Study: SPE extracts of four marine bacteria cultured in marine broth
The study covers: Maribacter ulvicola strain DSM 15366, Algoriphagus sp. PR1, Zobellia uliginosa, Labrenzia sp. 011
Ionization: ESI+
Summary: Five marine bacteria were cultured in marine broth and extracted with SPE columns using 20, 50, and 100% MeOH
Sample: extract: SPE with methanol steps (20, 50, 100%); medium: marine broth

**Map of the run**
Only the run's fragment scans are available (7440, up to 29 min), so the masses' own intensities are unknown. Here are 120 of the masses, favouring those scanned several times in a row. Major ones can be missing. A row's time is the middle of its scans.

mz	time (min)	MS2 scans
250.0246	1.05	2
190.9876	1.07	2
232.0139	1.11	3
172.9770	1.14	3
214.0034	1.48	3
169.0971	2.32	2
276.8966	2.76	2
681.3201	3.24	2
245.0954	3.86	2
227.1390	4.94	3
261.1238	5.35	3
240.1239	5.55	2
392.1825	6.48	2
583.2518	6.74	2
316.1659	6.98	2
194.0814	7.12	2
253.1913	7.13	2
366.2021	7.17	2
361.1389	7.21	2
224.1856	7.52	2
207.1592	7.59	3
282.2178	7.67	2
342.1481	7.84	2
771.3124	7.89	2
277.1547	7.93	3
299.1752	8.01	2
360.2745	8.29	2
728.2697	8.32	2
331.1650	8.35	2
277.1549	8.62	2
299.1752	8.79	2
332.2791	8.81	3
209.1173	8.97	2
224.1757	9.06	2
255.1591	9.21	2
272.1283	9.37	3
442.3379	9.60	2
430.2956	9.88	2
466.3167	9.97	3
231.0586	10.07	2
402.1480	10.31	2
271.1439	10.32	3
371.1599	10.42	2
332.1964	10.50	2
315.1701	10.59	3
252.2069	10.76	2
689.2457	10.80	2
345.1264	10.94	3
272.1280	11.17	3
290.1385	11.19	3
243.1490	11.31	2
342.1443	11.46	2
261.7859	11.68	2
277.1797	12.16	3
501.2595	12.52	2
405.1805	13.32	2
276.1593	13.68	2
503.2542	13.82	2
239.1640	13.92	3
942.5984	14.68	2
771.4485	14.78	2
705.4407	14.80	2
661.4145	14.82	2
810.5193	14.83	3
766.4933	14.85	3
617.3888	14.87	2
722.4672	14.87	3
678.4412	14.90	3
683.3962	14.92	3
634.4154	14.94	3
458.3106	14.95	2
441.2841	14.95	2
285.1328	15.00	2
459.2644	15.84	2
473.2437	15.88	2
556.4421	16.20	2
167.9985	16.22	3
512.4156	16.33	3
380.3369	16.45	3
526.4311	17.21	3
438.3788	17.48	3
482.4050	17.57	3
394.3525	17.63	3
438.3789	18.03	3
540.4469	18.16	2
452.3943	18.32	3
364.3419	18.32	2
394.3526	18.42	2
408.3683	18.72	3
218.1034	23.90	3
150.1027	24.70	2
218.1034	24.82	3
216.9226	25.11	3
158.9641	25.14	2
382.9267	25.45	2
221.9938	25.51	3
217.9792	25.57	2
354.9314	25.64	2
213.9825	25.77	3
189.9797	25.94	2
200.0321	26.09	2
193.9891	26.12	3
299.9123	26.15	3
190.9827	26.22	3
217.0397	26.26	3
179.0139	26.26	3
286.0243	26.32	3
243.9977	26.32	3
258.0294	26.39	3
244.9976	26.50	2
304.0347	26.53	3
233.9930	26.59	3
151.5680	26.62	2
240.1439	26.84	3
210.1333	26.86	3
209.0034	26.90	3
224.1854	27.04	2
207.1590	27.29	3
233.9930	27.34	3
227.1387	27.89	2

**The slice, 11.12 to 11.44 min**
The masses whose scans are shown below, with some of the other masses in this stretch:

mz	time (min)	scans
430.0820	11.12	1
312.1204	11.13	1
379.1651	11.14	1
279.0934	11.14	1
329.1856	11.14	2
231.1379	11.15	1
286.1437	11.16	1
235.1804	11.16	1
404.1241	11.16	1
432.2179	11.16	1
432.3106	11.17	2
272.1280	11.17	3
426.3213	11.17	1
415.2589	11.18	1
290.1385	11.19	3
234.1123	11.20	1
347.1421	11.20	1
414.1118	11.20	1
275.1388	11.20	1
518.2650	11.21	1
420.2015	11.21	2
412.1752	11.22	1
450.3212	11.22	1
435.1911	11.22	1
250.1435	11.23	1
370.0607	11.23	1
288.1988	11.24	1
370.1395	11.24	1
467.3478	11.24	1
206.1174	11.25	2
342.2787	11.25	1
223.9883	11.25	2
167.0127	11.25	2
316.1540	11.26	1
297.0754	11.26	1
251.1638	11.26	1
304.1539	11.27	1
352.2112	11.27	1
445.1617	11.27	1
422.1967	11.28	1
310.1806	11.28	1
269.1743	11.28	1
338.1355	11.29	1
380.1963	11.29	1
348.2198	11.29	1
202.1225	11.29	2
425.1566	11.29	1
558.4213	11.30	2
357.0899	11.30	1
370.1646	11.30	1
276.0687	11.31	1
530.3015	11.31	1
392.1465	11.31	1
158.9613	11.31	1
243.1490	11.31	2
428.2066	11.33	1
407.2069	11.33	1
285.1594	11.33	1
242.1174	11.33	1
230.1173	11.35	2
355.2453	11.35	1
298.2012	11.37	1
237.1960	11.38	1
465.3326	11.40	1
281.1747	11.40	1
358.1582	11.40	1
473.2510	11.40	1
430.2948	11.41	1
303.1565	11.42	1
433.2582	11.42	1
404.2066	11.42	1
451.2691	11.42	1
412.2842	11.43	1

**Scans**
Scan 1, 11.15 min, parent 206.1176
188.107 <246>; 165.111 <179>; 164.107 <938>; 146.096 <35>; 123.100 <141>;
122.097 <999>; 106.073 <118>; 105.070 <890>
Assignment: Ion C12H16NO2+, likely [M+H]+ of C12H15NO2; structure open. Estimated probability 0.99.
Fragment ions: 188.107 C12H14NO+ (loss of H2O); 164.107 C10H14NO+ (loss of C2H2O); 122.097 C8H12N+ (loss of C4H4O2); 105.070 C8H9+

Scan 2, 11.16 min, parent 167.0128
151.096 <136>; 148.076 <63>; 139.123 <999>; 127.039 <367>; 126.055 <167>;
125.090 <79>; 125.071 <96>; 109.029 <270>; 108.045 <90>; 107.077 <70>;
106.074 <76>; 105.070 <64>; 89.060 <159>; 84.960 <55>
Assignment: No confident match or formula.

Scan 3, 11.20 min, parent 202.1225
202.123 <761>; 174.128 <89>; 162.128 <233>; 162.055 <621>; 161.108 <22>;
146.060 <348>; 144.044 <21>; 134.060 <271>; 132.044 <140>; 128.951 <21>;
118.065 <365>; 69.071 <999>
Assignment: Ion formula C13H16NO+; adduct and structure open. Estimated probability 1.00.
Fragment ions: 202.123 C13H16NO+ (precursor); 174.128 C12H16N+ (loss of CO); 146.060 C9H8NO+ (loss of C4H8); 134.060 C8H8NO+ (loss of C5H8); 132.044 C8H6NO+ (loss of C5H10); 118.065 C8H8N+ (loss of C5H8O); 69.071 C5H9+

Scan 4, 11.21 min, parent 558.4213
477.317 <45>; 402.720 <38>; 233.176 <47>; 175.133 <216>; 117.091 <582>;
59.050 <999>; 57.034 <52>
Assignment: C27H56O10, seen as [M+NH4]+; assigned to PPG (9), CC(O)COC(C)COC(C)COC(C)COC(C)COC(C)COC(C)COC(C)COC(C)CO. Estimated probability 0.97. Class: Organooxygen compounds.
Fragment ions: 233.176 C12H25O4+; 175.133 C9H19O3+; 117.091 C6H13O2+; 59.050 C3H7O+; 57.034 C3H5O+
Possible structures for C27H56O10 [M+NH4]+ (probability): PPG (9), CC(O)COC(C)COC(C)COC(C)COC(C)COC(C)COC(C)COC(C)COC(C)CO (97%); none of these (3%)

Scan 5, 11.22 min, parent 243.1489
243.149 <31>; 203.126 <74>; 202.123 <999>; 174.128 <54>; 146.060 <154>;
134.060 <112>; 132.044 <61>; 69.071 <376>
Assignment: Ion formula C15H19N2O+; adduct and structure open. Estimated probability 0.99.
Fragment ions: 243.149 C15H19N2O+ (precursor); 202.123 C13H16NO+ (loss of C2H3N); 174.128 C12H16N+ (loss of C3H3NO); 146.060 C9H8NO+ (loss of C6H11N); 134.060 C8H8NO+; 132.044 C8H6NO+; 69.071 C5H9+

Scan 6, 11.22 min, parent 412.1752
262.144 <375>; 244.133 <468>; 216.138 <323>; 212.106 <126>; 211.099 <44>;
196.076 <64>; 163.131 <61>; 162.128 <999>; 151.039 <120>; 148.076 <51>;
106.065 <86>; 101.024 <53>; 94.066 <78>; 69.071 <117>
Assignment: Ion C23H26NO6+, likely [M+H]+ of C23H25NO6; structure open. Estimated probability 0.70.
Fragment ions: 262.144 C15H20NO3+; 244.133 C15H18NO2+; 216.138 C14H18NO+; 212.106 C14H14NO+; 196.076 C13H10NO+; 162.128 C11H16N+; 151.039 C8H7O3+; 148.076 C9H10NO+; 106.065 C7H8N+; 101.024 C4H5O3+; 94.066 C6H8N+; 69.071 C5H9+

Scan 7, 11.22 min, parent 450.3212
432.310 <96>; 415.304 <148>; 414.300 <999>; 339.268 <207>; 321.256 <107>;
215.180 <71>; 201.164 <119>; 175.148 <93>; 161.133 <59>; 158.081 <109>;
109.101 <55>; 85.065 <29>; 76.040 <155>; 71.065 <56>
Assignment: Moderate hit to Glycoursodeoxycholic acid, CC(CCC(=O)NCC(=O)O)C1CCC2C3C(O)CC4CC(O)CCC4(C)C3CCC12C; C26H43NO5 as [M+H]+. The formula is firmer than the structure. Alternative with the same formula: glycodeoxycholic acid (CC(CCC(=O)NCC(=O)O)C1CCC2C3CCC4CC(O)CCC4(C)C3CC(O)C12C). Compound class: Lipids and lipid-like molecules / Steroids and steroid derivatives.
Fragment ions: 432.310 C26H42NO4+ (loss of H2O); 414.300 C26H40NO3+ (loss of 2 H2O); 339.268 C24H35O+; 321.256 C24H33+; 215.180 C16H23+; 201.164 C15H21+; 175.148 C13H19+; 161.133 C12H17+; 158.081 C7H12NO3+; 76.040 C2H6NO2+

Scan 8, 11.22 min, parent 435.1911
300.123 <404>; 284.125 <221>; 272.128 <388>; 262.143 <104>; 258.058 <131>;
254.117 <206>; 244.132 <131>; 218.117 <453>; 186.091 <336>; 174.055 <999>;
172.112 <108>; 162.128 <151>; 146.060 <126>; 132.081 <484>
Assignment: Tentative composition C25H27N2O5+. Estimated probability 0.58.
Fragment ions: 300.123 C17H18NO4+; 272.128 C16H18NO3+; 262.143 C15H20NO3+; 254.117 C16H16NO2+; 244.132 C15H18NO2+; 218.117 C13H16NO2+; 186.091 C12H12NO+; 174.055 C10H8NO2+; 172.112 C12H14N+; 162.128 C11H16N+; 146.060 C9H8NO+; 132.081 C9H10N+

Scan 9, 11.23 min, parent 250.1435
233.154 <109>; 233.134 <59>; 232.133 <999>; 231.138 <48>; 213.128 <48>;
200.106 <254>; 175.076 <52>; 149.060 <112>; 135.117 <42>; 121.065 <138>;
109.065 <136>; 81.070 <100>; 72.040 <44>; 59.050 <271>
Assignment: Ion formula C14H20NO3+; adduct and structure open. Estimated probability 0.97.
Fragment ions: 232.133 C14H18NO2+ (loss of H2O); 200.106 C13H14NO+; 175.076 C11H11O2+ (loss of C3H9NO); 149.060 C9H9O2+; 135.117 C10H15+; 121.065 C8H9O+; 109.065 C7H9O+; 81.070 C6H9+; 59.050 C3H7O+

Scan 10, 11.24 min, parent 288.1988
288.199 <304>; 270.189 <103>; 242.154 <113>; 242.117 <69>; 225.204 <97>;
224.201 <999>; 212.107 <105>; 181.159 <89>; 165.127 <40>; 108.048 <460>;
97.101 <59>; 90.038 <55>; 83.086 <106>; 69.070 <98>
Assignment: Neutral losses: H2O to 270.189. Formula candidates: C15H30NO2S+ 0.85. The first would be C15H29NO2S as [M+H]+. If C15H30NO2S+: assigned product ions: 270.189 C15H28NOS+, 224.201 C14H26NO+, 181.159 C12H21O+, 165.127 C11H17O+, 108.048 C3H10NOS+, 97.101 C7H13+, 90.038 C3H8NS+, 83.086 C6H11+, 69.070 C5H9+.

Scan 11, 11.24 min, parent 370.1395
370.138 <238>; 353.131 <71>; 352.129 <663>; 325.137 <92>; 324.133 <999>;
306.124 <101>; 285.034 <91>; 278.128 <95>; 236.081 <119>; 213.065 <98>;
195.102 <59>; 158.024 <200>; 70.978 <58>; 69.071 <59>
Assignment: Ion C19H20N3O5+, likely [M+H]+ of C19H19N3O5; structure open. Estimated probability 0.96.
Fragment ions: 370.138 C19H20N3O5+ (precursor); 352.129 C19H18N3O4+ (loss of H2O); 324.133 C18H18N3O3+ (loss of CH2O2); 306.124 C18H16N3O2+ (loss of CH2O2 + H2O); 278.128 C17H16N3O+ (loss of C2H4O4); 236.081 C14H10N3O+; 213.065 C12H9N2O2+; 195.102 C11H15O3+; 69.071 C5H9+

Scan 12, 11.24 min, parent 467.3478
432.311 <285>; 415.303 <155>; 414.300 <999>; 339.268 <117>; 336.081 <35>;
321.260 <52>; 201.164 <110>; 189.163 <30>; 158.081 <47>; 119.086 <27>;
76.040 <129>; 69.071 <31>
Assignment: Elutes with scan 7, and the two masses fit one molecule, C26H43NO5, as [M+H]+ there and [M+NH4]+ here. [M+NH4]+ of C26H43NO5. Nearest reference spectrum Glycoursodeoxycholic acid, CC(CCC(=O)NCC(=O)O)C1CCC2C3C(O)CC4CC(O)CCC4(C)C3CCC12C; the fit is partial, so an isomer is as likely. Compound class: Steroids and steroid derivatives.
Fragment ions: 432.311 C26H42NO4+ (loss of H2O + NH3); 414.300 C26H40NO3+ (loss of 2 H2O + NH3); 339.268 C24H35O+; 201.164 C15H21+; 189.163 C14H21+; 158.081 C7H12NO3+; 119.086 C9H11+; 76.040 C2H6NO2+

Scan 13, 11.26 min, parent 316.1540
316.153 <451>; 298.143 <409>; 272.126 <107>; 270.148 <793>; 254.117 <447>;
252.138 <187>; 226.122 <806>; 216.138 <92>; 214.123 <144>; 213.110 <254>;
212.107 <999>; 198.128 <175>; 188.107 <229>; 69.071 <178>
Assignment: Ion C18H22NO4+, likely [M+H]+ of C18H21NO4; structure open. Estimated probability 0.90.
Fragment ions: 316.153 C18H22NO4+ (precursor); 298.143 C18H20NO3+ (loss of H2O); 270.148 C17H20NO2+ (loss of CH2O2); 254.117 C16H16NO2+ (loss of C2H6O2); 252.138 C17H18NO+ (loss of CH2O2 + H2O); 226.122 C15H16NO+ (loss of C3H6O3); 216.138 C14H18NO+; 214.123 C14H16NO+; 212.107 C14H14NO+; 198.128 C14H16N+; 188.107 C12H14NO+; 69.071 C5H9+

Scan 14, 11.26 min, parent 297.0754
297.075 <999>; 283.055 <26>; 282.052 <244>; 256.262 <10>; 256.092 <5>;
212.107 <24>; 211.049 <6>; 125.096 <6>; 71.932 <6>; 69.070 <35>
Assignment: Tentative composition C17H13O5+. Estimated probability 0.75.
Fragment ions: 297.075 C17H13O5+ (precursor); 282.052 C16H10O5+•

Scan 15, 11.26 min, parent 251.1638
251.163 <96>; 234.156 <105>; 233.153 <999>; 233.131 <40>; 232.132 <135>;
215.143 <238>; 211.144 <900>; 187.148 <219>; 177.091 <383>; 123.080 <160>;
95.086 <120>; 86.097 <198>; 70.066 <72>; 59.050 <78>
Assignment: Neutral losses: H2O to 233.153, 2 H2O to 215.143, CH2O2 + H2O to 187.148. Small ions: 95.086 C7H11+, 86.097 C5H12N+, 70.066 C4H8N+, 59.050 C3H7O+. Often a marker: 86.097 (leucine or isoleucine immonium); isomers are possible.

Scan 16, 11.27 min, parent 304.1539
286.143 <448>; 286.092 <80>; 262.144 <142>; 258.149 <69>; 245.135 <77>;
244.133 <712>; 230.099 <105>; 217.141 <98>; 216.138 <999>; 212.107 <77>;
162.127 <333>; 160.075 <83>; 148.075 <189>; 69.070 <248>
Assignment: Ion C17H22NO4+, likely [M+H]+ of C17H21NO4; structure open. Estimated probability 0.93.
Fragment ions: 286.143 C17H20NO3+ (loss of H2O); 262.144 C15H20NO3+ (loss of C2H2O); 258.149 C16H20NO2+ (loss of CH2O2); 244.133 C15H18NO2+ (loss of C2H4O2); 216.138 C14H18NO+ (loss of C3H4O3); 212.107 C14H14NO+ (loss of C3H8O3); 162.127 C11H16N+; 148.075 C9H10NO+; 69.070 C5H9+

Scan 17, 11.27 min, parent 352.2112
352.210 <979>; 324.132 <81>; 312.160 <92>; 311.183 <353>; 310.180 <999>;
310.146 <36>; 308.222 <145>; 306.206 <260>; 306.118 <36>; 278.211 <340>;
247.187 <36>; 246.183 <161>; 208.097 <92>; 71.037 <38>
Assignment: Neutral losses: CO2 to 308.222, CH2O2 to 306.206, C2H2O3 to 278.211.

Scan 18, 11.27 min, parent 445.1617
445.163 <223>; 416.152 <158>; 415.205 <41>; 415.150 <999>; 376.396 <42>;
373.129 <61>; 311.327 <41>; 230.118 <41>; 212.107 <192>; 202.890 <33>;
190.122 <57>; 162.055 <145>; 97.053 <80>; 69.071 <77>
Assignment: Ion C22H30KO7+, likely [M+K]+ of C22H30O7; structure open. Another ion of the same compound would help confirm this. Estimated probability 0.70.
Fragment ions: 445.163 C22H30KO7+ (precursor); 415.150 C21H28KO6+ (loss of CH2O); 69.071 C5H9+

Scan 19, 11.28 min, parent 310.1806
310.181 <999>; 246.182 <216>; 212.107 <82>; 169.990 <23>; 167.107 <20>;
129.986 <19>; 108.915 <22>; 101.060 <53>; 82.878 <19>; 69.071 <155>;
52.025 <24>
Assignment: Small ions: 101.060 C5H9O2+, 69.071 C5H9+.

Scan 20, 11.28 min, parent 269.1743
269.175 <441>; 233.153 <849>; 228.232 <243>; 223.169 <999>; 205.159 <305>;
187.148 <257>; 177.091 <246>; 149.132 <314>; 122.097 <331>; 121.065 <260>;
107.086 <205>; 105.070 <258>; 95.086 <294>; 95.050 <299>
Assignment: Ion C15H25O4+, likely [M+H]+ of C15H24O4; structure open. Estimated probability 0.84.
Fragment ions: 269.175 C15H25O4+ (precursor); 233.153 C15H21O2+ (loss of 2 H2O); 223.169 C14H23O2+ (loss of CH2O2); 205.159 C14H21O+ (loss of CH2O2 + H2O); 187.148 C14H19+; 149.132 C11H17+; 121.065 C8H9O+; 107.086 C8H11+; 105.070 C8H9+; 95.086 C7H11+; 95.050 C6H7O+

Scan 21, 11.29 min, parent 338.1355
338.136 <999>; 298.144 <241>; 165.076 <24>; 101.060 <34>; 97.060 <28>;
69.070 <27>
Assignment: Comes out with scan 13, and together they fit one molecule, C18H21NO4, as [M+H]+ there and [M+Na]+ here. That would make the ion C18H21NNaO4+.
Fragment ions: 338.136 C18H21NNaO4+ (precursor); 298.144 C18H20NO3+ (loss of HNaO); 101.060 C5H9O2+; 69.070 C5H9+

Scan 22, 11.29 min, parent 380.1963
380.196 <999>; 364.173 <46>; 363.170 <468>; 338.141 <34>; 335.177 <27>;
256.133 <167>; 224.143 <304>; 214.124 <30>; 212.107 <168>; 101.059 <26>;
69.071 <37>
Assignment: Tentative composition C22H26N3O3+. Estimated probability 0.87.
Fragment ions: 380.196 C22H26N3O3+ (precursor); 363.170 C22H23N2O3+ (loss of NH3); 335.177 C21H23N2O2+ (loss of CH3NO); 256.133 C16H18NO2+; 224.143 C16H18N+; 212.107 C14H14NO+; 101.059 C5H9O2+; 69.071 C5H9+

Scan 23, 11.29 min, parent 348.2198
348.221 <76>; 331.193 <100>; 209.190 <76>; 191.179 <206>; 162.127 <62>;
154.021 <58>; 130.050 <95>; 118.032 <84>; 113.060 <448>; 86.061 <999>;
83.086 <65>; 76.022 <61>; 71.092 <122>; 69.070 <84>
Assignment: Neutral losses: NH3 to 331.193. Formula candidates: C17H34NO4S+ 0.74. If C17H34NO4S+: assigned ions: 331.193 C17H31O4S+, 209.190 C14H25O+, 191.179 C14H23+, 162.127 C11H16N+, 130.050 C5H8NO3+, 118.032 C4H8NOS+, 113.060 C6H9O2+, 86.061 C4H8NO+, 83.086 C6H11+, 76.022 C2H6NS+, 69.070 C5H9+.

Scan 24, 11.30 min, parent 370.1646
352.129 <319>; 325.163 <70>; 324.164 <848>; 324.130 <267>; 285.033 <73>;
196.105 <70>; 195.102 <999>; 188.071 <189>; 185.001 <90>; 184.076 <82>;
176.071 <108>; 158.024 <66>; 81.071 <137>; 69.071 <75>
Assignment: Tentative composition C21H24NO5+. Estimated probability 0.86.
Fragment ions: 352.129 C21H20O5+•; 195.102 C11H15O3+; 188.071 C11H10NO2+; 184.076 C12H10NO+; 176.071 C10H10NO2+; 81.071 C6H9+; 69.071 C5H9+

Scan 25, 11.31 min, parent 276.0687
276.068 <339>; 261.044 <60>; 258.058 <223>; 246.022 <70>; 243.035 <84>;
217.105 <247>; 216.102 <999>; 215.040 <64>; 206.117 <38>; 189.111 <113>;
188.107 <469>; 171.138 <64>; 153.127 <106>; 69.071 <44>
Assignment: Level 4: C14H13NO3S | [M+H]+.
Fragment ions: 276.068 C14H14NO3S+ (precursor); 258.058 C14H12NO2S+ (loss of H2O); 246.022 C12H8NO3S+ (loss of C2H6); 216.102 C13H14NO2+ (loss of COS); 188.107 C12H14NO+ (loss of C2O2S); 69.071 C5H9+

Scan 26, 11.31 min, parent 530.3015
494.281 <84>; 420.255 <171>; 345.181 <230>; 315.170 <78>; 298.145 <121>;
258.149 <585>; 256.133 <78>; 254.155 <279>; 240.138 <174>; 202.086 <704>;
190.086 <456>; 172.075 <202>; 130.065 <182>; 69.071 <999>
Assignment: Tentative composition C32H40N3O4+. Estimated probability 0.60.
Fragment ions: 494.281 C32H36N3O2+ (loss of 2 H2O); 420.255 C27H34NO3+; 345.181 C19H25N2O4+; 315.170 C18H23N2O3+; 298.145 C18H20NO3+; 258.149 C16H20NO2+; 256.133 C16H18NO2+; 254.155 C17H20NO+; 240.138 C16H18NO+; 202.086 C12H12NO2+; 190.086 C11H12NO2+; 172.075 C11H10NO+; 130.065 C9H8N+; 69.071 C5H9+

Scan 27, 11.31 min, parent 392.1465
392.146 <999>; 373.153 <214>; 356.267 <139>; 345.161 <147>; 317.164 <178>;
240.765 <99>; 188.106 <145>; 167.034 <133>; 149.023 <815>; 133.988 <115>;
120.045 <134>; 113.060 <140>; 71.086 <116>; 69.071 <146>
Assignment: Tentative composition C21H23NNaO5+. Another ion of the same compound would help confirm this. Estimated probability 0.85.
Fragment ions: 392.146 C21H23NNaO5+ (precursor); 188.106 C12H14NO+; 167.034 C8H7O4+; 149.023 C8H5O3+; 120.045 C7H6NO+; 113.060 C6H9O2+; 71.086 C5H11+; 69.071 C5H9+

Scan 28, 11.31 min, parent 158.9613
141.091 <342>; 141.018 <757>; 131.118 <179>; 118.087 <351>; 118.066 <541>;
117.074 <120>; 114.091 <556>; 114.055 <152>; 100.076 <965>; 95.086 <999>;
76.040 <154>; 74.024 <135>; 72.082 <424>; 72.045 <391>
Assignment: Unknown.

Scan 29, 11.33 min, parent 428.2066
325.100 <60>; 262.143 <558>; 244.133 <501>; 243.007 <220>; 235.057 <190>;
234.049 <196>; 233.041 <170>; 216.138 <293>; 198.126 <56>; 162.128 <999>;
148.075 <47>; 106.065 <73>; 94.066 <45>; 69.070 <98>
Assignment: Small ions: 162.128 C11H16N+, 106.065 C7H8N+, 69.070 C5H9+. Formula candidates: C17H35NO9P+ 0.10.

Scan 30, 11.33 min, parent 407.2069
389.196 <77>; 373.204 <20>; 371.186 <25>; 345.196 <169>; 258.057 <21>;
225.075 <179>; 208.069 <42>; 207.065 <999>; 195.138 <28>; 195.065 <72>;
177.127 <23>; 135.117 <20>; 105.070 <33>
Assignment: Appears at about the same time as scan 18, and the two masses fit one molecule, C22H30O7, as [M+K]+ there and [M+H]+ here. That would make the ion C22H31O7+.
Fragment ions: 389.196 C22H29O6+ (loss of H2O); 225.075 C11H13O5+; 207.065 C11H11O4+; 195.065 C10H11O4+
Possible structures for C22H30O7 [M+H]+ (probability): COc1c(C)c2c(c(O)c1CC=C(C)CCCC(C)C(O)CC(=O)O)C(=O)OC2 (36%); CCOC(OCC)C(=O)CCC(C)=CCc1c(O)c2c(c(C)c1OC)COC2=O (14%); none of these (50%)

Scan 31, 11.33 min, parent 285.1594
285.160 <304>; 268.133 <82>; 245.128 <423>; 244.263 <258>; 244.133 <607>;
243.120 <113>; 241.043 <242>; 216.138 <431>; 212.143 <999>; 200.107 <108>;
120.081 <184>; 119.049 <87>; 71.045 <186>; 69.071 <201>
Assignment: Ion formula C17H21N2O2+; adduct and structure open. Estimated probability 0.99.
Fragment ions: 285.160 C17H21N2O2+ (precursor); 268.133 C17H18NO2+ (loss of NH3); 245.128 C14H17N2O2+ (loss of C3H4); 244.133 C15H18NO2+ (loss of C2H3N); 216.138 C14H18NO+ (loss of C3H3NO); 212.143 C15H18N+ (loss of C2H3NO2); 200.107 C13H14NO+ (loss of C4H7NO); 120.081 C8H10N+; 119.049 C8H7O+; 69.071 C5H9+

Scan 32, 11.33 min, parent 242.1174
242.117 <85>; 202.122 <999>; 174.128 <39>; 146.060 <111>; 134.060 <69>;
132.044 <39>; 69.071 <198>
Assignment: Tentative composition C15H16NO2+. Estimated probability 0.85.
Fragment ions: 242.117 C15H16NO2+ (precursor); 146.060 C9H8NO+ (loss of C6H8O); 134.060 C8H8NO+; 69.071 C5H9+

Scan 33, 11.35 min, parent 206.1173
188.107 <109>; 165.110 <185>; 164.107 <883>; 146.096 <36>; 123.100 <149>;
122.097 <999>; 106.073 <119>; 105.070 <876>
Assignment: Ion C12H16NO2+, likely [M+H]+ of C12H15NO2; structure open. Estimated probability 0.99.
Fragment ions: 188.107 C12H14NO+ (loss of H2O); 164.107 C10H14NO+ (loss of C2H2O); 122.097 C8H12N+ (loss of C4H4O2); 105.070 C8H9+

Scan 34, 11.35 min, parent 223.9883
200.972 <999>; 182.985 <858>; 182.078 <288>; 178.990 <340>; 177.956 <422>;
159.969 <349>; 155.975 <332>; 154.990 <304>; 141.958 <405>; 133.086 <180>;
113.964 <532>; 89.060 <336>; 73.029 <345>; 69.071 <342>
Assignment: Reads as inorganic or metal-containing ion. Estimated probability 0.80.

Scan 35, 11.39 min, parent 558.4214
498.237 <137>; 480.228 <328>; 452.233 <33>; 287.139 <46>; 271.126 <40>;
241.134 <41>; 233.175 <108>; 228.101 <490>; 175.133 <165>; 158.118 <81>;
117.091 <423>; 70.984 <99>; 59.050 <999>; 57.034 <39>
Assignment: [M+NH4]+ of C27H56O10, probably PPG (9), CC(O)COC(C)COC(C)COC(C)COC(C)COC(C)COC(C)COC(C)COC(C)CO. Estimated probability 0.81. Class: Organooxygen compounds.
Fragment ions: 233.175 C12H25O4+; 175.133 C9H19O3+; 158.118 C8H16NO2+; 117.091 C6H13O2+; 59.050 C3H7O+
Possible structures for C27H56O10 [M+NH4]+ (probability): PPG (9), CC(O)COC(C)COC(C)COC(C)COC(C)COC(C)COC(C)COC(C)COC(C)CO (81%); none of these (19%)

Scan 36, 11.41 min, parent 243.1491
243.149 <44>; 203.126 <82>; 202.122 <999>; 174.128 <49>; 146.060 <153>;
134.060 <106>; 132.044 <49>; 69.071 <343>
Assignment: Ion formula C15H19N2O+; adduct and structure open. Estimated probability 0.99.
Fragment ions: 243.149 C15H19N2O+ (precursor); 202.122 C13H16NO+ (loss of C2H3N); 174.128 C12H16N+ (loss of C3H3NO); 146.060 C9H8NO+ (loss of C6H11N); 134.060 C8H8NO+; 132.044 C8H6NO+; 69.071 C5H9+

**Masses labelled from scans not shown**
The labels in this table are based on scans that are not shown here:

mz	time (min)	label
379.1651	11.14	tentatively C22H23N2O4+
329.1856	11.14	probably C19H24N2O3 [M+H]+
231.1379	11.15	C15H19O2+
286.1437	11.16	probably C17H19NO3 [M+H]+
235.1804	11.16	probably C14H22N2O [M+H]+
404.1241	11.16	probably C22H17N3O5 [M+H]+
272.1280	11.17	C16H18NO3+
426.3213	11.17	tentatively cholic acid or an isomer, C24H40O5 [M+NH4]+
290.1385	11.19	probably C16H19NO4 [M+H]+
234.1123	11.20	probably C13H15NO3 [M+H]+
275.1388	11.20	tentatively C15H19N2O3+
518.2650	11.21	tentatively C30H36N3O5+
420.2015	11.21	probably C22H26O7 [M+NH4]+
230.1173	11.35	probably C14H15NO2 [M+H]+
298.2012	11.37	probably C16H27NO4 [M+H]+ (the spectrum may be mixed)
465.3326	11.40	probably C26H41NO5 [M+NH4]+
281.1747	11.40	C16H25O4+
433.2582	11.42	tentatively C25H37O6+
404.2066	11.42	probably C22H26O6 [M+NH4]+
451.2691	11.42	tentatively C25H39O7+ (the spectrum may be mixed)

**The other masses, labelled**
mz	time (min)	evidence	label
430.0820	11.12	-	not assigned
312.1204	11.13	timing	probably [M+Na]+ of the molecule that gives 290.1385 (C16H19NO4)
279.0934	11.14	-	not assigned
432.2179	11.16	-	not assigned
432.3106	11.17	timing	probably [M+H-H2O]+ of the molecule that gives 450.3212 (tentatively Glycoursodeoxycholic acid or an isomer)
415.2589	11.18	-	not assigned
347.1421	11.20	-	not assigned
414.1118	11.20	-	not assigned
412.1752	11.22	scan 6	probably C23H25NO6 [M+H]+
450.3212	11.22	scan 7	tentatively Glycoursodeoxycholic acid or an isomer, C26H43NO5 [M+H]+
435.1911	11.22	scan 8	tentatively C25H27N2O5+
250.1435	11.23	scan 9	C14H20NO3+
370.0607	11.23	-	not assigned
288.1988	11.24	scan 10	not assigned
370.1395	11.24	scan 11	probably C19H19N3O5 [M+H]+
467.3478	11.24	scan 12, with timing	probably [M+NH4]+ of the molecule that gives 450.3212 (tentatively Glycoursodeoxycholic acid or an isomer)
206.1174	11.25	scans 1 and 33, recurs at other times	probably C12H15NO2 [M+H]+ (perhaps background, or a peak's tail)
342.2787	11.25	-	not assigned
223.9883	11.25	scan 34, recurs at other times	probably an inorganic or metal-containing ion (perhaps background, or a peak's tail)
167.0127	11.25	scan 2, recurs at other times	not assigned (perhaps background, or a peak's tail)
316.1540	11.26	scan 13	probably C18H21NO4 [M+H]+
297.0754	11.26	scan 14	tentatively C17H13O5+
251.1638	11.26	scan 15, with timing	probably [M+H-H2O]+ of the molecule that gives 269.1743 (C15H24O4)
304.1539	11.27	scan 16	probably C17H21NO4 [M+H]+
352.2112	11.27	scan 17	not assigned
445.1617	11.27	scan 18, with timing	probably [M+K]+ of the molecule that gives 407.2069 (C22H30O7)
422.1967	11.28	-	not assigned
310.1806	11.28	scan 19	not assigned
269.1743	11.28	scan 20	probably C15H24O4 [M+H]+
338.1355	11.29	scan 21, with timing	probably [M+Na]+ of the molecule that gives 316.1540 (C18H21NO4)
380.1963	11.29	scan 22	tentatively C22H26N3O3+
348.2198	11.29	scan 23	not assigned
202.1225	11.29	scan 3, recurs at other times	C13H16NO+ (perhaps background, or a peak's tail)
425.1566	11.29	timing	probably [M+Na]+ of the molecule that gives 420.2015 (C22H26O7)
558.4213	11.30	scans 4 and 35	PPG (9), C27H56O10 [M+NH4]+, usually a lab contaminant
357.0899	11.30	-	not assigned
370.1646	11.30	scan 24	tentatively C21H24NO5+
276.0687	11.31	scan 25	probably C14H13NO3S [M+H]+
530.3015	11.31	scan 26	tentatively C32H40N3O4+
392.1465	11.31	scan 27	tentatively C21H23NNaO5+
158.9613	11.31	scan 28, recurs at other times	not assigned (perhaps background, or a peak's tail)
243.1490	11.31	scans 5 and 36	C15H19N2O+
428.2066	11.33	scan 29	not assigned
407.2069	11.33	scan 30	probably C22H30O7 [M+H]+
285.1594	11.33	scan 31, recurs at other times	C17H21N2O2+ (perhaps background, or a peak's tail)
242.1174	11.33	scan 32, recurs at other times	tentatively C15H16NO2+ (perhaps background, or a peak's tail)
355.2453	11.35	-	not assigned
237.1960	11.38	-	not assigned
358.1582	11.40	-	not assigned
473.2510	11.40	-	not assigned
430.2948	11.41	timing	probably [M+H-H2O]+ of the molecule that gives 465.3326 (C26H41NO5)
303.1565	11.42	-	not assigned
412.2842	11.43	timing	probably [M+H-2H2O]+ of the molecule that gives 465.3326 (C26H41NO5)

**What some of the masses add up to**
- At 11.19 min, 2 masses probably come from one molecule, C16H19NO4: 290.1385 [M+H]+ and 312.1204 [M+Na]+.
- At 11.21 min, 2 masses probably come from one molecule, C22H26O7: 420.2015 [M+NH4]+ and 425.1566 [M+Na]+.
- At 11.22 min, 3 masses probably come from one molecule, tentatively Glycoursodeoxycholic acid or an isomer (C26H43NO5): 450.3212 [M+H]+, 467.3478 [M+NH4]+ and 432.3106 [M+H-H2O]+.
- At 11.26 min, 2 masses probably come from one molecule, C18H21NO4: 316.1540 [M+H]+ and 338.1355 [M+Na]+.
- At 11.28 min, 2 masses probably come from one molecule, C15H24O4: 269.1743 [M+H]+ and 251.1638 [M+H-H2O]+.
- At 11.33 min, 2 masses probably come from one molecule, C22H30O7: 407.2069 [M+H]+ and 445.1617 [M+K]+.
- At 11.40 min, 3 masses probably come from one molecule, C26H41NO5: 465.3326 [M+NH4]+, 430.2948 [M+H-H2O]+ and 412.2842 [M+H-2H2O]+.